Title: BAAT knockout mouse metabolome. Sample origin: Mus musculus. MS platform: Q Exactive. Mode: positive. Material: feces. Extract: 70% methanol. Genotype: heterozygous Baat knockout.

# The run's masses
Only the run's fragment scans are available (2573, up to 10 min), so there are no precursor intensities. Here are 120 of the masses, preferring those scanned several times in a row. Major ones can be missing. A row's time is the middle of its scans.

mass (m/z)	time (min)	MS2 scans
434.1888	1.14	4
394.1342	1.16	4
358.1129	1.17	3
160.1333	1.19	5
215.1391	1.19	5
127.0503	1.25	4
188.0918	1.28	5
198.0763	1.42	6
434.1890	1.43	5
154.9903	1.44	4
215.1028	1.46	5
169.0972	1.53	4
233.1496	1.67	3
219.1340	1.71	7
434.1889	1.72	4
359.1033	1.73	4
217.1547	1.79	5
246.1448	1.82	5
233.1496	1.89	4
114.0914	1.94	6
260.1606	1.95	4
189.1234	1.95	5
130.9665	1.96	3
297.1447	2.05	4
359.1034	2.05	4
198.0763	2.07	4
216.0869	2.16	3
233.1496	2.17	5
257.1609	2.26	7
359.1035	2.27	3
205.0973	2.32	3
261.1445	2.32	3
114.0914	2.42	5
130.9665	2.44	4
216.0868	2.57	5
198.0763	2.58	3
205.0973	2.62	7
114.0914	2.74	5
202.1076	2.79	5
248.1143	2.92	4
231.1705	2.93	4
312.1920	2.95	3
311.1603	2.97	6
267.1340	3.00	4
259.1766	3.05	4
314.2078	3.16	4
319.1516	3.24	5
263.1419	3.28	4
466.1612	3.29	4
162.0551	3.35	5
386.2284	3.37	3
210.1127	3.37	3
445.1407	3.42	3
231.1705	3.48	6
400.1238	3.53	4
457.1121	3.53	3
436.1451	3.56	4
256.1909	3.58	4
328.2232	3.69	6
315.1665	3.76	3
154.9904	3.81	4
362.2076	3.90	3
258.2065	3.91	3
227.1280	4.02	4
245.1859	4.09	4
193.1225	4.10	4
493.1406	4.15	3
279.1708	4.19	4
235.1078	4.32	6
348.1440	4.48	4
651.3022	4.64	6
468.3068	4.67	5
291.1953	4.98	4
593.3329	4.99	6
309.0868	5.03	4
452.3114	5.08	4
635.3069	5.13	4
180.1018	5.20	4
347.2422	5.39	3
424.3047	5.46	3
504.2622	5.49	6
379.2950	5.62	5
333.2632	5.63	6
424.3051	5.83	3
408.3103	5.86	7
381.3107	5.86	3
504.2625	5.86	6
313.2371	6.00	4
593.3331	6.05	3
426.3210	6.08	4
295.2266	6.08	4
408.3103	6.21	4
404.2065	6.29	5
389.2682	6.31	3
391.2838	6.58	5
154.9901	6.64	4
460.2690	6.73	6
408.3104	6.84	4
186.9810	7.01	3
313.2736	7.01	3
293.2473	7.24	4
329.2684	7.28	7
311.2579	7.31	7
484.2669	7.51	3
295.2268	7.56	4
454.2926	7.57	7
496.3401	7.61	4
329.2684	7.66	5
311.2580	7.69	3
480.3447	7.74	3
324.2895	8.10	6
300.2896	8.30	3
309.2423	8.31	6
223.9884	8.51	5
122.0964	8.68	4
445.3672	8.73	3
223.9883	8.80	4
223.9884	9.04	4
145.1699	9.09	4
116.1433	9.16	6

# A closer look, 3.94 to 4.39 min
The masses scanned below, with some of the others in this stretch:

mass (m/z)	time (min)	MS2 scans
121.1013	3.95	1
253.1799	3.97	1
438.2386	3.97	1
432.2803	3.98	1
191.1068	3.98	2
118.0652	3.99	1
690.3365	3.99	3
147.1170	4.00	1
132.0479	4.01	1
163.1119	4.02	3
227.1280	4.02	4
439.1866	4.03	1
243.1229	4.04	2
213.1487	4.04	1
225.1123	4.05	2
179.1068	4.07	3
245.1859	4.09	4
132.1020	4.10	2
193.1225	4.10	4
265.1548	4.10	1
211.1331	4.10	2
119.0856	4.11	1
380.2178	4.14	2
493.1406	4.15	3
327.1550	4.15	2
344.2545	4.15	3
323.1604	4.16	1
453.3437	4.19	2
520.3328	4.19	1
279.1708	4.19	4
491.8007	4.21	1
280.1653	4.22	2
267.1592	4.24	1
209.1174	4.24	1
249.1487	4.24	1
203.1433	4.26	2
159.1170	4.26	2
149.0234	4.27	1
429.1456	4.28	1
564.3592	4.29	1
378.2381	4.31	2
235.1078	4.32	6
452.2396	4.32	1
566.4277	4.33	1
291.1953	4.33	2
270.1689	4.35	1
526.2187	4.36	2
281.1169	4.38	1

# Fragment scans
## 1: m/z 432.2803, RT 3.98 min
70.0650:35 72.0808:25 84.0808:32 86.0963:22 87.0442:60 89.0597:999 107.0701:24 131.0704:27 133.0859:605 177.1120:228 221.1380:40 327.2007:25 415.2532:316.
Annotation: Likely Nonaethylene glycol, OCCOCCOCCOCCOCCOCCOCCOCCOCCO (C18H38O10, [M+NH4]+). Confidence 0.88. Class: Organooxygen compounds.
Possible structures for C18H38O10 [M+NH4]+ (probability): Nonaethylene glycol, OCCOCCOCCOCCOCCOCCOCCOCCOCCO: 0.88 | other: 0.12

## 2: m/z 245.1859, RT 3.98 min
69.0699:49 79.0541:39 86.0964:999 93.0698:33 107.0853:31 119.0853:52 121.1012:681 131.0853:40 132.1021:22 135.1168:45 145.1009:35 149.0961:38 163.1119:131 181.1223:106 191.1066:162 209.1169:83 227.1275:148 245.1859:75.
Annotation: Fragments: 181.1223 C11H17O2+, 163.1119 C11H15O+, 121.1012 C9H13+, 119.0853 C9H11+, 86.0964 C5H12N+, 69.0699 C5H9+. [M+H]+ of C12H24N2O3; a weak lead is Leucylleucine, CC(C)CC(N)C(=O)NC(CC(C)C)C(=O)O or something close to it. Confidence 0.62.
Possible structures for C12H24N2O3 [M+H]+ (probability): Leucylleucine, CC(C)CC(N)C(=O)NC(CC(C)C)C(=O)O: 0.05 | Isoleucylisoleucine, CCC(C)C(N)C(=O)NC(C(=O)O)C(C)CC: 0.05 | H-Leu-Ile-OH, CCC(C)C(NC(=O)C(N)CC(C)C)C(=O)O: 0.03 | other: 0.87

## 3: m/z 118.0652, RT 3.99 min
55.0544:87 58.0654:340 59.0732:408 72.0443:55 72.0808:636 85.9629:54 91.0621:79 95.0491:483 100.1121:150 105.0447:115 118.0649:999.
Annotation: Composition C8H8N+; not identified further. Possibly formed in the source.

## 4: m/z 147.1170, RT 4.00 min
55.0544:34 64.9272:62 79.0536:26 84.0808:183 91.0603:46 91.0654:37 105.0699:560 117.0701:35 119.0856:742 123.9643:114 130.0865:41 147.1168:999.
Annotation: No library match. No formula scored well. Precursor loses C2H4 to 119.0856, C3H6 to 105.0699. Small ions: 119.0856 C9H11+, 105.0699 C8H9+.

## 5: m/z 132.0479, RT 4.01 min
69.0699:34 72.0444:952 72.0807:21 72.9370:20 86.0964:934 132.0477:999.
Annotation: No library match. No formula scored well. Small ions: 72.0444 C3H6NO+.

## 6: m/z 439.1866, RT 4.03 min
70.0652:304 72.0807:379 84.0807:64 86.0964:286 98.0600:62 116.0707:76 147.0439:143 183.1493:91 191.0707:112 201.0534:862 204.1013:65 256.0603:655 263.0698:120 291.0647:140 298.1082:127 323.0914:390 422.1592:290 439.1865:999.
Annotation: Peaks explained: 323.0914 C19H15O5+, 256.0603 C14H10NO4+, 72.0807 C4H10N+. Likely formula C24H26N2O6 ([M+H]+, ion C24H27N2O6+). Confidence 0.83.

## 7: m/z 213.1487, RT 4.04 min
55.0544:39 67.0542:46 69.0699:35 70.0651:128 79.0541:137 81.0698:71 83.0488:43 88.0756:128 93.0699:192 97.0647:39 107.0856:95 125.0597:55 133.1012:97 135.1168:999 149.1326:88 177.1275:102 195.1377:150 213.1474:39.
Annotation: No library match. No formula scored well. Precursor loses H2O to 195.1377, 2 H2O to 177.1275. Small ions: 149.1326 C11H17+, 135.1168 C10H15+, 107.0856 C8H11+, 93.0699 C7H9+, 79.0541 C6H7+.

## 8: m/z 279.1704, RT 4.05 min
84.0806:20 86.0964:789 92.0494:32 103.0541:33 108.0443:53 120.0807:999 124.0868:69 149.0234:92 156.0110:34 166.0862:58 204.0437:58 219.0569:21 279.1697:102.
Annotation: Likely formula C15H22N2O3 ([M+H]+, ion C15H23N2O3+). Confidence 0.94. Class: Carboxylic acids and derivatives.
Possible structures for C15H22N2O3 [M+H]+ (probability): H-Leu-Phe-OH, CC(C)CC(N)C(=O)NC(Cc1ccccc1)C(=O)O: 0.12 | H-Phe-Leu-OH, CC(C)CC(NC(=O)C(N)Cc1ccccc1)C(=O)O: 0.06 | H-Ile-Phe, CCC(C)C(N)C(=O)NC(Cc1ccccc1)C(=O)O: 0.05 | Phenylalanylisoleucine, CCC(C)C(NC(=O)C(N)Cc1ccccc1)C(=O)O: 0.03 | other: 0.74

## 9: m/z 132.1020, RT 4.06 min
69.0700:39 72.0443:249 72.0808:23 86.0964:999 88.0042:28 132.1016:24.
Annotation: Peaks explained: 86.0964 C5H12N+, 72.0443 C3H6NO+. [M+H]+ of C6H13NO2; a weak lead is Leucine, CC(C)CC(N)C(=O)O or something close to it. Confidence 0.68. Class: Carboxylic acids and derivatives.

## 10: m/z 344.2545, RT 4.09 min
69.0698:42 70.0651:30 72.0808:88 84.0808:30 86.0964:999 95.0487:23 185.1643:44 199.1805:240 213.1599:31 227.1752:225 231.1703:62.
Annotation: Likely formula C17H33N3O4 ([M+H]+, ion C17H34N3O4+). Confidence 0.99.
Possible structures for C17H33N3O4 [M+H]+ (probability): Ile-Ile-Val, CCC(C)C(N)C(=O)NC(C(=O)NC(C(=O)O)C(C)C)C(C)CC: 0.18 | Leu-Ile-Val, CCC(C)C(NC(=O)C(N)CC(C)C)C(=O)NC(C(=O)O)C(C)C: 0.07 | Ile-Leu-Val, CCC(C)C(N)C(=O)NC(CC(C)C)C(=O)NC(C(=O)O)C(C)C: 0.07 | Leu-Leu-Val, CC(C)CC(N)C(=O)NC(CC(C)C)C(=O)NC(C(=O)O)C(C)C: 0.05 | other: 0.63

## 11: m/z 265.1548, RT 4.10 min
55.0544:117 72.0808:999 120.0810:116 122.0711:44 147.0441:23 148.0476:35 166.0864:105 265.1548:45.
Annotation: Assigned ions: 166.0864 C9H12NO2+, 120.0810 C8H10N+, 72.0808 C4H10N+, 55.0544 C4H7+. [M+H]+ of C14H20N2O3; probably Valylphenylalanine, CC(C)C(N)C(=O)NC(Cc1ccccc1)C(=O)O or a near isomer. Confidence 0.77. Class: Carboxylic acids and derivatives.

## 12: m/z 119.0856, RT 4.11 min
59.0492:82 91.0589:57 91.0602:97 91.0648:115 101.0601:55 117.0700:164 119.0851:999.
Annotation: Composition C9H11+; not identified further. This scan alone may not settle the call.

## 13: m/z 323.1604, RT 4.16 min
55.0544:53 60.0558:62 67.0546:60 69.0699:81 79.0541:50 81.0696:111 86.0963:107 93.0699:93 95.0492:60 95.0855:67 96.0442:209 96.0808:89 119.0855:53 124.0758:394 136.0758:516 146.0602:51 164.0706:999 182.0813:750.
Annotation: Tentative composition C16H23N2O5+. Another ion of the same compound would help confirm this. Confidence 0.56.

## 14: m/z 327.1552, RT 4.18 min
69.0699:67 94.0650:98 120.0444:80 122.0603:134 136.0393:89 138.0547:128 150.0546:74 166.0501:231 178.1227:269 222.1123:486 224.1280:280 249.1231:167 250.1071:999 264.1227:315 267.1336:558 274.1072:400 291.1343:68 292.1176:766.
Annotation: Likely formula C15H22N2O6 ([M+H]+, ion C15H23N2O6+). Confidence 0.86.

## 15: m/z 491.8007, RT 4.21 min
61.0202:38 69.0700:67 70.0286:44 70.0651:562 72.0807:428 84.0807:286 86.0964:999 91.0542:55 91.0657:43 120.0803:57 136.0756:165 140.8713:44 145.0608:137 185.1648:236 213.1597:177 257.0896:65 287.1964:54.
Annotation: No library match. No formula scored well. Small ions: 136.0756 C8H10NO+, 86.0964 C5H12N+, 84.0807 C5H10N+, 72.0807 C4H10N+, 70.0651 C4H8N+.

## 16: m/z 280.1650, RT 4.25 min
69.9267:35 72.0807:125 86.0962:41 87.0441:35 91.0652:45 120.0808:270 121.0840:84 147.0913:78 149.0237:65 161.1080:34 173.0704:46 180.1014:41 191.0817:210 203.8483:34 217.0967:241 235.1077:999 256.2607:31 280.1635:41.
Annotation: Tentative composition C14H22N3O3+. Confidence 0.86.

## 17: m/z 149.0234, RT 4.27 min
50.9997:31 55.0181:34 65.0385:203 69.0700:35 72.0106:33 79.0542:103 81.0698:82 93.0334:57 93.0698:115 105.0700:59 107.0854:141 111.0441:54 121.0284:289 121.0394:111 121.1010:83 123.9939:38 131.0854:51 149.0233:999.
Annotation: Composition C8H5O3+; not identified further.

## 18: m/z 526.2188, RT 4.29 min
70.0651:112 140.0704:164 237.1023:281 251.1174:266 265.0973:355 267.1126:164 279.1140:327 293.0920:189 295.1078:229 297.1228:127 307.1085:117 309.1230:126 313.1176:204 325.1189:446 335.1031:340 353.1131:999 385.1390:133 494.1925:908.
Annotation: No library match. Candidate ion formulas, none certain: C27H32N3O8+, score 0.10. Precursor loses CH4O to 494.1925. Small ions: 140.0704 C7H10NO2+, 70.0651 C4H8N+.

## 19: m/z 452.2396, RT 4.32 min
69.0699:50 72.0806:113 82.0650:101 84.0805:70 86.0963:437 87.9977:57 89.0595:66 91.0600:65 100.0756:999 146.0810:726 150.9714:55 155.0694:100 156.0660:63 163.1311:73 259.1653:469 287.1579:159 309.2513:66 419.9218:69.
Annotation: Peaks explained: 259.1653 C12H23N2O4+, 146.0810 C6H12NO3+, 100.0756 C5H10NO+. Likely formula C22H33N3O7 ([M+H]+, ion C22H34N3O7+). Confidence 0.87. Class: Carboxylic acids and derivatives.

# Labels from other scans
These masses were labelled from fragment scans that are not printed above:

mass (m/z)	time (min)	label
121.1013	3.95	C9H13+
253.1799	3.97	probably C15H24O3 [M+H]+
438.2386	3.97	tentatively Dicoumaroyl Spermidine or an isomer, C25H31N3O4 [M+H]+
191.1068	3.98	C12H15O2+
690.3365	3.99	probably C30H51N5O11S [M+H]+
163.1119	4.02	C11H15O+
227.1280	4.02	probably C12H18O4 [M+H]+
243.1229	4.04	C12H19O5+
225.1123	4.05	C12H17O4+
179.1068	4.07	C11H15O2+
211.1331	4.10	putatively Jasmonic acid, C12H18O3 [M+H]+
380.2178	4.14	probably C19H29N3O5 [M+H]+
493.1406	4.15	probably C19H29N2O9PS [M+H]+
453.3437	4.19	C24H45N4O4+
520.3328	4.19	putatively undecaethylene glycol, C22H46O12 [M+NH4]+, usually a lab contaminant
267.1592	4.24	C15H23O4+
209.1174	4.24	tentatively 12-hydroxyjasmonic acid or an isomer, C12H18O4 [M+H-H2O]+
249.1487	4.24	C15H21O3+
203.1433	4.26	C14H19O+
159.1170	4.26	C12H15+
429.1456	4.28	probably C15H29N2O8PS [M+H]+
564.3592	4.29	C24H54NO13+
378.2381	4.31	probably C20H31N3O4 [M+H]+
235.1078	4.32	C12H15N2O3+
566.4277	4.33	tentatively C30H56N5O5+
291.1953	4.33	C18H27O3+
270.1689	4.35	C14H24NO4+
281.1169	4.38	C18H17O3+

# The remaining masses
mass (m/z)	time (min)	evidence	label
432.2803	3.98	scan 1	likely Nonaethylene glycol, C18H38O10 [M+NH4]+, usually a lab contaminant
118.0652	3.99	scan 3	probably C8H8N+
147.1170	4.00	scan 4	unknown
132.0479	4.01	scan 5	unknown
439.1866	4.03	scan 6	probably C24H26N2O6 [M+H]+
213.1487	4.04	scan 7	unknown
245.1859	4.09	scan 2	tentatively Leucylleucine or an isomer, C12H24N2O3 [M+H]+
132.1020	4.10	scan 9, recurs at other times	tentatively Leucine or an isomer, C6H13NO2 [M+H]+ (perhaps background, or a peak's tail)
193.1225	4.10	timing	probably [M+H-H2O]+ of the molecule that gives 211.1331 (putatively Jasmonic acid)
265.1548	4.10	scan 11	likely Valylphenylalanine or an isomer, C14H20N2O3 [M+H]+
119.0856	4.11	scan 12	probably C9H11+
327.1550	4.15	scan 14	probably C15H22N2O6 [M+H]+
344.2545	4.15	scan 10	probably C17H33N3O4 [M+H]+
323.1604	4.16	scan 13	tentatively C16H23N2O5+
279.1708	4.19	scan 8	probably C15H22N2O3 [M+H]+
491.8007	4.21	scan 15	unknown
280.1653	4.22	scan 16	tentatively C14H22N3O3+
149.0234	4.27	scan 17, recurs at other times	probably C8H5O3+ (perhaps background, or a peak's tail)
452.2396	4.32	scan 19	probably C22H33N3O7 [M+H]+
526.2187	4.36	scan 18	unknown

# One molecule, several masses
- At 4.10 min, 2 masses probably come from one molecule, putatively Jasmonic acid (C12H18O3): 211.1331 [M+H]+ and 193.1225 [M+H-H2O]+.